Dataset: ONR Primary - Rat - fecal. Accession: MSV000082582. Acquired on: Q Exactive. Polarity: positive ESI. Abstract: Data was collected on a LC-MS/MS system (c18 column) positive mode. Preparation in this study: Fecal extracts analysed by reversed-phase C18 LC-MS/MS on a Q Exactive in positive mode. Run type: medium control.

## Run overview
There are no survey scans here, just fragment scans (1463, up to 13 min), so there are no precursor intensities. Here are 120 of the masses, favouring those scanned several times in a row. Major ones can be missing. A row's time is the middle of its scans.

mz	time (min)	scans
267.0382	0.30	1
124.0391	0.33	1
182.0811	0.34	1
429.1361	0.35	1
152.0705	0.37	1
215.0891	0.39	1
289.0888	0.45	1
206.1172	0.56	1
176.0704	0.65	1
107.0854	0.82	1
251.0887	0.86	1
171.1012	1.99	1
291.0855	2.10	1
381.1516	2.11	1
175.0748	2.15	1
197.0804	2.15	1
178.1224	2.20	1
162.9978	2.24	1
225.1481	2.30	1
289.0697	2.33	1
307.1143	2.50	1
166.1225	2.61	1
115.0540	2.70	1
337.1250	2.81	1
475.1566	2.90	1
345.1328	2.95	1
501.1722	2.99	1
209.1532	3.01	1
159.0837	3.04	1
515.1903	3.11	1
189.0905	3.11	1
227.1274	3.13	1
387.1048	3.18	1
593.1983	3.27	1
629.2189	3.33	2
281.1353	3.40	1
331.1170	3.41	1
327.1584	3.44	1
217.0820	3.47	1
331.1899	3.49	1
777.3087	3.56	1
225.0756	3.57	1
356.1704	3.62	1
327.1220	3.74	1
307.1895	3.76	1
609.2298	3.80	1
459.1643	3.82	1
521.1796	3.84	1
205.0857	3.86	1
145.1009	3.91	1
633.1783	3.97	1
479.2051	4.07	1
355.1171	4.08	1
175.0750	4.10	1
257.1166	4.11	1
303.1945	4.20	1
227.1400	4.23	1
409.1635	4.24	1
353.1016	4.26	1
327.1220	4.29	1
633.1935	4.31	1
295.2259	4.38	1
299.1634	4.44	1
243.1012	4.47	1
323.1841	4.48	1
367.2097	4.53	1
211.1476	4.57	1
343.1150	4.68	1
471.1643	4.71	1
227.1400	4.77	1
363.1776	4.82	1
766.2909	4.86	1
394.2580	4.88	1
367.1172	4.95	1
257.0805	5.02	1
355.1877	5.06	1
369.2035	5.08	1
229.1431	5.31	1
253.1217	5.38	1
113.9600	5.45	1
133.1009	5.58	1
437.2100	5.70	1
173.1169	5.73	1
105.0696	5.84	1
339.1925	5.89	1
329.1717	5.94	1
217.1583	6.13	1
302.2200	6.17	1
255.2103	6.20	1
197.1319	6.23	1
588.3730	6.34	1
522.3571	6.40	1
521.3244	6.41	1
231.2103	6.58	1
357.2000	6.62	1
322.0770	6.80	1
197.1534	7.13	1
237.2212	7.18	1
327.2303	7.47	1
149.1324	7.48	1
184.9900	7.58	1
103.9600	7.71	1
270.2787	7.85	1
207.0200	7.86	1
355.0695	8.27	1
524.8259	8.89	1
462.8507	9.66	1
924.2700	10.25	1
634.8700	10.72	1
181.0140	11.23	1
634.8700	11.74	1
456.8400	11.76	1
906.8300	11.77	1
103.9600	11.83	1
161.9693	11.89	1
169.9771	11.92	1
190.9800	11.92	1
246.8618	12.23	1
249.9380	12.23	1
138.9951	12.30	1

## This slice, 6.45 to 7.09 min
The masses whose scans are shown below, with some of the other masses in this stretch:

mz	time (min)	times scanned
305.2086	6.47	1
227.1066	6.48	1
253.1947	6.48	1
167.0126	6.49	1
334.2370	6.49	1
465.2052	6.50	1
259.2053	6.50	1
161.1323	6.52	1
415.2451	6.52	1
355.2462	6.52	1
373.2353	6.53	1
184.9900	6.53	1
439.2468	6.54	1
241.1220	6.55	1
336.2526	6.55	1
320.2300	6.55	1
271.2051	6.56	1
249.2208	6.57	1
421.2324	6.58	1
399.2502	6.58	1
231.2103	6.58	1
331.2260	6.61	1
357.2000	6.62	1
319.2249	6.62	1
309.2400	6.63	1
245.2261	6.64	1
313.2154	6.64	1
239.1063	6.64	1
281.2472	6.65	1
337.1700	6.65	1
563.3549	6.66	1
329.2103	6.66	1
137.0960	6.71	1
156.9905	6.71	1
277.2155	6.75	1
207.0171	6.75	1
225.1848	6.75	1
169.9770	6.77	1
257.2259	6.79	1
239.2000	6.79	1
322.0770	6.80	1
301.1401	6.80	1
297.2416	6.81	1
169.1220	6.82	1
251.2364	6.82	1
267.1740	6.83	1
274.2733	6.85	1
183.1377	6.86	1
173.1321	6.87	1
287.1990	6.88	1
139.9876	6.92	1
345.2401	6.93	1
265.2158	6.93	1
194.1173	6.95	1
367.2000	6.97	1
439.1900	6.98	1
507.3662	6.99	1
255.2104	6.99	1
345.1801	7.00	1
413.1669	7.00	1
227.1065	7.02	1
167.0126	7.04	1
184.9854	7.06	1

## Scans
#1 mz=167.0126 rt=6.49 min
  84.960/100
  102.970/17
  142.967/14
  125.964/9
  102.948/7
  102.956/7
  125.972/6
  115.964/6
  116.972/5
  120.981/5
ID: Reads as inorganic or metal-containing ion.

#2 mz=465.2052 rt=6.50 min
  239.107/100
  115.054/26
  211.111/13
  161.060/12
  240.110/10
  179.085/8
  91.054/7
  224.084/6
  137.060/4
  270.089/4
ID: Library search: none. Formula: undetermined. Low-mass fragments fit 115.054 C9H7+, 91.054 C7H7+.

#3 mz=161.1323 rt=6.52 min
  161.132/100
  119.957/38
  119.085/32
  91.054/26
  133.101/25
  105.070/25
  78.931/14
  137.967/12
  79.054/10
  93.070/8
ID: Composition C12H17+; not identified further.
Peak formulas, by exact mass:
  161.132 C12H17+ precursor
  133.101 C10H13+ loss of C2H4
  119.085 C9H11+ loss of C3H6
  105.070 C8H9+ loss of C4H8
  93.070 C7H9+ loss of C5H8
  91.054 C7H7+ loss of C5H10
  79.054 C6H7+ loss of C6H10

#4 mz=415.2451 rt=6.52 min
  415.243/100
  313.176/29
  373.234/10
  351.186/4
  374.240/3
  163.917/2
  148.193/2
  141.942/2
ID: C23H36NaO5+; most likely C23H36O5 as [M+Na]+. No structure assigned.
Chance of each structure for C23H36O5 [M+Na]+:
  CCC(C)C(=O)OC1CCCC2C=CC(C)C(CCC3CC(O)CC(=O)O3)C21 (0.42)
  CCC(C)C(=O)OC1CC(C)CC2C=CCC(CCC3CC(O)CC(=O)O3)C21 (0.10)
  CCC(C)C(=O)OC1CCC=C2C=CC(C)C(CCCCC(O)CC(=O)O)C21 (0.03)
  something else (0.45)
Peak formulas, by exact mass:
  415.243 C23H36NaO5+ precursor
  373.234 C21H34NaO4+ loss of C2H2O
  313.176 C18H26NaO3+

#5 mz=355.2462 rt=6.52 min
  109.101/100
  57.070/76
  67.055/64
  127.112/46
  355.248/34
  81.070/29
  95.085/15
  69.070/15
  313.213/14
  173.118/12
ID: Ion formula probably C20H35O5+.
Peak formulas, by exact mass:
  355.248 C20H35O5+ precursor
  173.118 C9H17O3+
  127.112 C8H15O+
  109.101 C8H13+
  95.085 C7H11+
  81.070 C6H9+
  69.070 C5H9+
  67.055 C5H7+
  57.070 C4H9+

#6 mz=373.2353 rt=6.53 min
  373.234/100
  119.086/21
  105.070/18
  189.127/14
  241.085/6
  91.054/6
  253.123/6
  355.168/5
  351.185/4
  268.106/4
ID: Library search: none. Formula: undetermined. Low-mass fragments fit 119.086 C9H11+, 105.070 C8H9+, 91.054 C7H7+.

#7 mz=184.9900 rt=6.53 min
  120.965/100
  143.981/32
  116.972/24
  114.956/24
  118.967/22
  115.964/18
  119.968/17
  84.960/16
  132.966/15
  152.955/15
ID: Reads as inorganic or metal-containing ion.

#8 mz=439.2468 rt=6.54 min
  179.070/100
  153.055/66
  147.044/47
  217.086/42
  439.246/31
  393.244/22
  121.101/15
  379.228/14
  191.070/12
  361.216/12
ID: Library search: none. Formula: undetermined. Low-mass fragments fit 153.055 C8H9O3+, 121.101 C9H13+.

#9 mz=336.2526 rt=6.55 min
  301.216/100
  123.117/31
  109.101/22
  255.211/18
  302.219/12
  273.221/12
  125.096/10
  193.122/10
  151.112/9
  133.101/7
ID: C20H34NO3+; most likely C20H30O3 as [M+NH4]+. No structure assigned.
Peak formulas, by exact mass:
  301.216 C20H29O2+ loss of H2O + NH3
  273.221 C19H29O+ loss of CH5NO2
  255.211 C19H27+
  193.122 C12H17O2+
  151.112 C10H15O+
  133.101 C10H13+
  125.096 C8H13O+
  123.117 C9H15+
  109.101 C8H13+

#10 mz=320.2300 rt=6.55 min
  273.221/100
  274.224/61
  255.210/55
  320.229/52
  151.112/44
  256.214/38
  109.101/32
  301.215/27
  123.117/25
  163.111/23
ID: Ion formula probably C20H31O3+. The selected precursor is its M+1 isotope peak.

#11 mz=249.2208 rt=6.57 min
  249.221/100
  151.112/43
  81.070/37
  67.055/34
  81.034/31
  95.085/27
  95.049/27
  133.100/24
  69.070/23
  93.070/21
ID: Composition C17H29O+; not identified further.
Peak formulas, by exact mass:
  249.221 C17H29O+ precursor
  151.112 C10H15O+ loss of C7H14
  133.100 C10H13+
  95.085 C7H11+
  95.049 C6H7O+
  93.070 C7H9+
  81.070 C6H9+
  81.034 C5H5O+
  69.070 C5H9+
  67.055 C5H7+

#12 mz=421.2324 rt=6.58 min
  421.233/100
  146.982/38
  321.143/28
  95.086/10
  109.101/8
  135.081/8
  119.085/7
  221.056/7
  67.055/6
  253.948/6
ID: Likely Tri(butoxyethyl)phosphate, CCCCOCCOP(=O)(OCCOCCCC)OCCOCCCC (C18H39O7P, [M+Na]+). Likely class: Organic phosphoric acids and derivatives.
Chance of each structure for C18H39O7P [M+Na]+:
  Tri(butoxyethyl)phosphate, CCCCOCCOP(=O)(OCCOCCCC)OCCOCCCC (0.84)
  tris[2-(2-methylpropoxy)ethyl] phosphate, CC(C)COCCOP(=O)(OCCOCC(C)C)OCCOCC(C)C (0.04)
  something else (0.12)
Peak formulas, by exact mass:
  421.233 C18H39NaO7P+ precursor
  321.143 C12H27NaO6P+
  221.056 C6H15NaO5P+
  146.982 C2H5NaO4P+
  135.081 C9H11O+
  119.085 C9H11+
  109.101 C8H13+
  95.086 C7H11+
  67.055 C5H7+

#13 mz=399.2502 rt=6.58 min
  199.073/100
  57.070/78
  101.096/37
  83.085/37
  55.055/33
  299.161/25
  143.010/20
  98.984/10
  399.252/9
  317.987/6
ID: Appears at about the same time as scan 12, and together they fit one molecule, C18H39O7P, as [M+Na]+ there and [M+H]+ here. Tri(butoxyethyl)phosphate, CCCCOCCOP(=O)(OCCOCCCC)OCCOCCCC; C18H39O7P, [M+H]+. No standard was run.
Chance of each structure for C18H39O7P [M+H]+:
  Tri(butoxyethyl)phosphate, CCCCOCCOP(=O)(OCCOCCCC)OCCOCCCC (0.97)
  something else (0.03)
Peak formulas, by exact mass:
  399.252 C18H40O7P+ precursor
  299.161 C12H28O6P+
  199.073 C6H16O5P+
  143.010 C2H8O5P+
  101.096 C6H13O+
  98.984 H4O4P+
  83.085 C6H11+
  57.070 C4H9+
  55.055 C4H7+

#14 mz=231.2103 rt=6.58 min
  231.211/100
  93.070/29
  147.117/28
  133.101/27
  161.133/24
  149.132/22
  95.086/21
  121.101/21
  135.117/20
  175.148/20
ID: Composition C17H27+; not identified further.
Peak formulas, by exact mass:
  231.211 C17H27+ precursor
  175.148 C13H19+ loss of C4H8
  161.133 C12H17+ loss of C5H10
  149.132 C11H17+ loss of C6H10
  147.117 C11H15+ loss of C6H12
  135.117 C10H15+ loss of C7H12
  133.101 C10H13+ loss of C7H14
  121.101 C9H13+
  95.086 C7H11+
  93.070 C7H9+

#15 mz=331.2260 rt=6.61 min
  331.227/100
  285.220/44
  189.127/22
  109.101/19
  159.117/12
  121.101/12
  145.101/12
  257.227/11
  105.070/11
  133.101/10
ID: C21H31O3+; most likely C21H30O3 as [M+H]+. No structure assigned.
Chance of each structure for C21H30O3 [M+H]+:
  C=C1C(=O)C2(C)CCC3C1(CCC1C(C)(C(=O)O)CCCC13C)C2 (0.07)
  C=C1C(=O)C23CCC4(C)C(C)(C(=O)O)CCCC4(C)C2CCC1C3 (0.03)
  something else (0.90)
Peak formulas, by exact mass:
  331.227 C21H31O3+ precursor
  257.227 C19H29+ loss of C2H2O3
  189.127 C13H17O+
  159.117 C12H15+
  145.101 C11H13+
  133.101 C10H13+
  121.101 C9H13+
  109.101 C8H13+
  105.070 C8H9+

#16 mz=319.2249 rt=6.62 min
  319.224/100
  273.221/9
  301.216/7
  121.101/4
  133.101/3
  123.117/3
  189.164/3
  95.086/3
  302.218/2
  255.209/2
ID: Elutes with scan 9, and together they fit one molecule, C20H30O3, as [M+NH4]+ there and [M+H]+ here. From this scan alone: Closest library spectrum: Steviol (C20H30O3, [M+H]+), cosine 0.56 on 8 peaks; too weak to name it. Formula: undetermined. Losses from the precursor: CH2O2 to 273.221, CH2O2 + H2O to 255.209. Low-mass fragments fit 123.117 C9H15+, 121.101 C9H13+, 95.086 C7H11+.

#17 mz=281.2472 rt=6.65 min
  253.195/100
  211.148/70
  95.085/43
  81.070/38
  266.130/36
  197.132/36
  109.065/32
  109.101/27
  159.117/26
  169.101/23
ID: Composition C18H33O2+; not identified further. Much of the strong signal is not assigned to this ion.

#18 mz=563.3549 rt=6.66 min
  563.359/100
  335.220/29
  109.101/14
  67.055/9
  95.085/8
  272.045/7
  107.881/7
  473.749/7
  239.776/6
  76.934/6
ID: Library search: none. Formula: undetermined. Low-mass fragments fit 109.101 C8H13+, 95.085 C7H11+, 67.055 C5H7+.

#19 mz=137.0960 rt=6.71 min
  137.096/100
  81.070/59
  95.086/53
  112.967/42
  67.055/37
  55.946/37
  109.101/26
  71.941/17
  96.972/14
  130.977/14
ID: Composition C9H13O+; not identified further. A better scan would help confirm this.
Peak formulas, by exact mass:
  137.096 C9H13O+ precursor
  109.101 C8H13+ loss of CO
  95.086 C7H11+ loss of C2H2O
  81.070 C6H9+ loss of C3H4O
  67.055 C5H7+ loss of C4H6O

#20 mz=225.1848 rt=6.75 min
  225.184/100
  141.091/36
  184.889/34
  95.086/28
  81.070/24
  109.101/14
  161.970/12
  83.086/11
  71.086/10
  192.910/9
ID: Composition C14H25O2+; not identified further.
Peak formulas, by exact mass:
  225.184 C14H25O2+ precursor
  141.091 C8H13O2+ loss of C6H12
  109.101 C8H13+
  95.086 C7H11+
  83.086 C6H11+
  81.070 C6H9+
  71.086 C5H11+

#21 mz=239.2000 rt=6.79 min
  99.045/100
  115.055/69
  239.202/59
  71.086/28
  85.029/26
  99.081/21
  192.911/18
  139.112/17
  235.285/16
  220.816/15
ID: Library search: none. Ranked ion formulas (unconfirmed): C15H27O2+, score 0.70. Assuming C15H27O2+: fragment formulas: 139.112 C9H15O+, 99.081 C6H11O+, 99.045 C5H7O2+, 85.029 C4H5O2+, 71.086 C5H11+.

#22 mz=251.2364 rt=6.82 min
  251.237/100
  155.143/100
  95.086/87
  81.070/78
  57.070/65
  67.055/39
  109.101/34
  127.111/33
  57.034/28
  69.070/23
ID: Composition C17H31O+; not identified further.
Peak formulas, by exact mass:
  251.237 C17H31O+ precursor
  155.143 C10H19O+ loss of C7H12
  127.111 C8H15O+
  109.101 C8H13+
  95.086 C7H11+
  81.070 C6H9+
  69.070 C5H9+
  67.055 C5H7+
  57.070 C4H9+
  57.034 C3H5O+

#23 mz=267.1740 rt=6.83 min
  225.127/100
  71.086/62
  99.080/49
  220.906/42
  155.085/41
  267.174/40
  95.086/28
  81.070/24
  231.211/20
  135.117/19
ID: Composition C19H23O+; not identified further. A better scan would help confirm this.
Peak formulas, by exact mass:
  267.174 C19H23O+ precursor
  225.127 C16H17O+ loss of C3H6
  155.085 C12H11+
  135.117 C10H15+
  99.080 C6H11O+
  95.086 C7H11+
  81.070 C6H9+
  71.086 C5H11+

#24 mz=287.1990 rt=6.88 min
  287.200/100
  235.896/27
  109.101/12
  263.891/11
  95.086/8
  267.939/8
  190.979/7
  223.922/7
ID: Ion formula probably C19H27O2+. May be an in-source fragment.

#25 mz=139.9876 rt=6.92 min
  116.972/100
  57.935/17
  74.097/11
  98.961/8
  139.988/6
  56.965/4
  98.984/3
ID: Reads as inorganic or metal-containing ion.

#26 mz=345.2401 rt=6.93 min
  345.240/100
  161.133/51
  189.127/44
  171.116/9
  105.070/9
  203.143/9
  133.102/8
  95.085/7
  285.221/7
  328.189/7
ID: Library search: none. Ranked ion formulas (unconfirmed): C20H34NaO3+, score 0.25. Losses from the precursor: C2H4O2 to 285.221. Low-mass fragments fit 171.116 C13H15+, 161.133 C12H17+, 105.070 C8H9+, 95.085 C7H11+.

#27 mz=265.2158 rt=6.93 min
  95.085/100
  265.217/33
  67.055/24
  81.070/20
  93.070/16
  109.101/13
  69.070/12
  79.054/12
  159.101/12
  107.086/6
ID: Composition C17H29O2+; not identified further. Likely class: Fatty Acyls.
Peak formulas, by exact mass:
  265.217 C17H29O2+ precursor
  109.101 C8H13+
  107.086 C8H11+
  95.085 C7H11+
  93.070 C7H9+
  81.070 C6H9+
  79.054 C6H7+
  69.070 C5H9+
  67.055 C5H7+

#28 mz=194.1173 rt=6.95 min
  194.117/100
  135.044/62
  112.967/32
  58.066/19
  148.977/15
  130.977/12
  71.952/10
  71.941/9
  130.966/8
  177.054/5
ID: C11H16NO2+; most likely C11H16NO2 as [M]+. No structure assigned.

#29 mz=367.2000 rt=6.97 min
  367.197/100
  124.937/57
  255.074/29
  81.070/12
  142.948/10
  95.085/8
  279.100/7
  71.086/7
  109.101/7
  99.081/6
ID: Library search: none. Formula: undetermined. Low-mass fragments fit 109.101 C8H13+, 99.081 C6H11O+, 95.085 C7H11+, 81.070 C6H9+, 71.086 C5H11+.

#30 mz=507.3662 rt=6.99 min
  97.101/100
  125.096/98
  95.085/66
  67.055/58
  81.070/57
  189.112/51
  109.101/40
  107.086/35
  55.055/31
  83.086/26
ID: Ion formula probably C30H51O6+.
Peak formulas, by exact mass:
  189.112 C9H17O4+
  125.096 C8H13O+
  109.101 C8H13+
  107.086 C8H11+
  97.101 C7H13+
  95.085 C7H11+
  83.086 C6H11+
  81.070 C6H9+
  67.055 C5H7+
  55.055 C4H7+

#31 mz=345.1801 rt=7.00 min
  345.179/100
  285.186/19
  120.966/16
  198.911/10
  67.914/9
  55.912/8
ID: Ion formula probably C19H25N2O4+.

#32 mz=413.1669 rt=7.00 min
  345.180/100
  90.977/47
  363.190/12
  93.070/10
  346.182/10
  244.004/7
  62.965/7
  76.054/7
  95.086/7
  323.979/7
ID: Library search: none. Formula: undetermined. Low-mass fragments fit 95.086 C7H11+, 93.070 C7H9+.

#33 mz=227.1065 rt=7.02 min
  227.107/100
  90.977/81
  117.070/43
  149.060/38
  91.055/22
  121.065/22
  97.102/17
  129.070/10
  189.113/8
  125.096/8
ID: Composition C15H15O2+; not identified further.
Chance of each structure for C15H14O2 [M+H]+:
  Pinosylvin methyl ether, COc1cc(O)cc(C=Cc2ccccc2)c1 (0.35)
  something else (0.65)
Peak formulas, by exact mass:
  227.107 C15H15O2+ precursor
  149.060 C9H9O2+ loss of C6H6
  129.070 C10H9+ loss of C5H6O2
  121.065 C8H9O+
  117.070 C9H9+
  91.055 C7H7+

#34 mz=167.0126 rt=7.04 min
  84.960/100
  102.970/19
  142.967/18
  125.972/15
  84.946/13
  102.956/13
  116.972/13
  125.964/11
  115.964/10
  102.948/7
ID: Reads as inorganic or metal-containing ion.

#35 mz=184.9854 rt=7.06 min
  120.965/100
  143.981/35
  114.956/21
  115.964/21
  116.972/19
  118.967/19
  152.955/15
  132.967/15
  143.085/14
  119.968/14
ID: Reads as inorganic or metal-containing ion.

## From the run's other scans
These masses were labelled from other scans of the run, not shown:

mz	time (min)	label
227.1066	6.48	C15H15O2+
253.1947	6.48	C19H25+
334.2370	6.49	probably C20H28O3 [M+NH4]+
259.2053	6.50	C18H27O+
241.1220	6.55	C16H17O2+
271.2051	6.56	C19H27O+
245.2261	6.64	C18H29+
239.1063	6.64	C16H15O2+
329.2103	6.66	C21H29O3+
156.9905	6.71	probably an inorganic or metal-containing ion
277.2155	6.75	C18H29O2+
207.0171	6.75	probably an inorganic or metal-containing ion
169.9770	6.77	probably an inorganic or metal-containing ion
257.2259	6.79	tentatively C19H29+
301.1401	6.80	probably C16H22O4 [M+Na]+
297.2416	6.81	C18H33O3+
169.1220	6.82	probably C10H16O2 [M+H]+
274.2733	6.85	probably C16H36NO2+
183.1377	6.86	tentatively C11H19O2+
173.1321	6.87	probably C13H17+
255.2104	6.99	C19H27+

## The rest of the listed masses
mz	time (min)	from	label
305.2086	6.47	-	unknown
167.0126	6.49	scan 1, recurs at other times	probably an inorganic or metal-containing ion (perhaps background, or a peak's tail)
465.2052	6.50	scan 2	unknown
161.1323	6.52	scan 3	C12H17+
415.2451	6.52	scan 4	probably C23H36O5 [M+Na]+
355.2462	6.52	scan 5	tentatively C20H35O5+
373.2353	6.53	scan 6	unknown
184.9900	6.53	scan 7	probably an inorganic or metal-containing ion
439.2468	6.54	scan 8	unknown
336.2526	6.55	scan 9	probably C20H30O3 [M+NH4]+
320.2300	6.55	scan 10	perhaps an isotope peak of C20H31O3+
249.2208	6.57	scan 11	C17H29O+
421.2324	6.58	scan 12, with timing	probably [M+Na]+ of the molecule that gives 399.2502 (Tri(butoxyethyl)phosphate), usually a lab contaminant
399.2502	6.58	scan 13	Tri(butoxyethyl)phosphate, C18H39O7P [M+H]+, usually a lab contaminant
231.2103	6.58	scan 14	C17H27+
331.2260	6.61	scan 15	probably C21H30O3 [M+H]+
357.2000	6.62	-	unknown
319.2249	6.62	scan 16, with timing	probably [M+H]+ of the molecule that gives 336.2526 (C20H30O3)
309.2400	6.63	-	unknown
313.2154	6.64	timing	probably [M+H-H2O]+ of the molecule that gives 331.2260 (C21H30O3)
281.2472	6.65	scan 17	probably C18H33O2+ (the spectrum may be mixed)
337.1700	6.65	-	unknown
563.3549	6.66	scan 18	unknown
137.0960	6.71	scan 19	probably C9H13O+
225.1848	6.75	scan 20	C14H25O2+
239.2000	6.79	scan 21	unknown
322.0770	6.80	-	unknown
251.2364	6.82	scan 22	C17H31O+
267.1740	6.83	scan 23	probably C19H23O+
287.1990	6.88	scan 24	tentatively C19H27O2+
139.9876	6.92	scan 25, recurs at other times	probably an inorganic or metal-containing ion (perhaps background, or a peak's tail)
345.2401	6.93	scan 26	unknown
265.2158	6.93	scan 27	C17H29O2+
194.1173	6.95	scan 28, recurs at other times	probably C11H16NO2 [M]+ (perhaps background, or a peak's tail)
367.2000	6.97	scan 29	unknown
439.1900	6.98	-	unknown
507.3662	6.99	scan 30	tentatively C30H51O6+
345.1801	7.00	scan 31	tentatively C19H25N2O4+
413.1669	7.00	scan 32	unknown
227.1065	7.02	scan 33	C15H15O2+
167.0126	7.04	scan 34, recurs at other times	probably an inorganic or metal-containing ion (perhaps background, or a peak's tail)
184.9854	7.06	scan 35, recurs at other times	probably an inorganic or metal-containing ion (perhaps background, or a peak's tail)

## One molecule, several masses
- At 6.55 min, 2 masses probably come from one molecule, C20H30O3: 336.2526 [M+NH4]+ and 319.2249 [M+H]+.
- At 6.58 min, 2 masses probably come from one molecule, Tri(butoxyethyl)phosphate (C18H39O7P), usually a lab contaminant: 399.2502 [M+H]+ and 421.2324 [M+Na]+.
- At 6.61 min, 2 masses probably come from one molecule, C21H30O3: 331.2260 [M+H]+ and 313.2154 [M+H-H2O]+.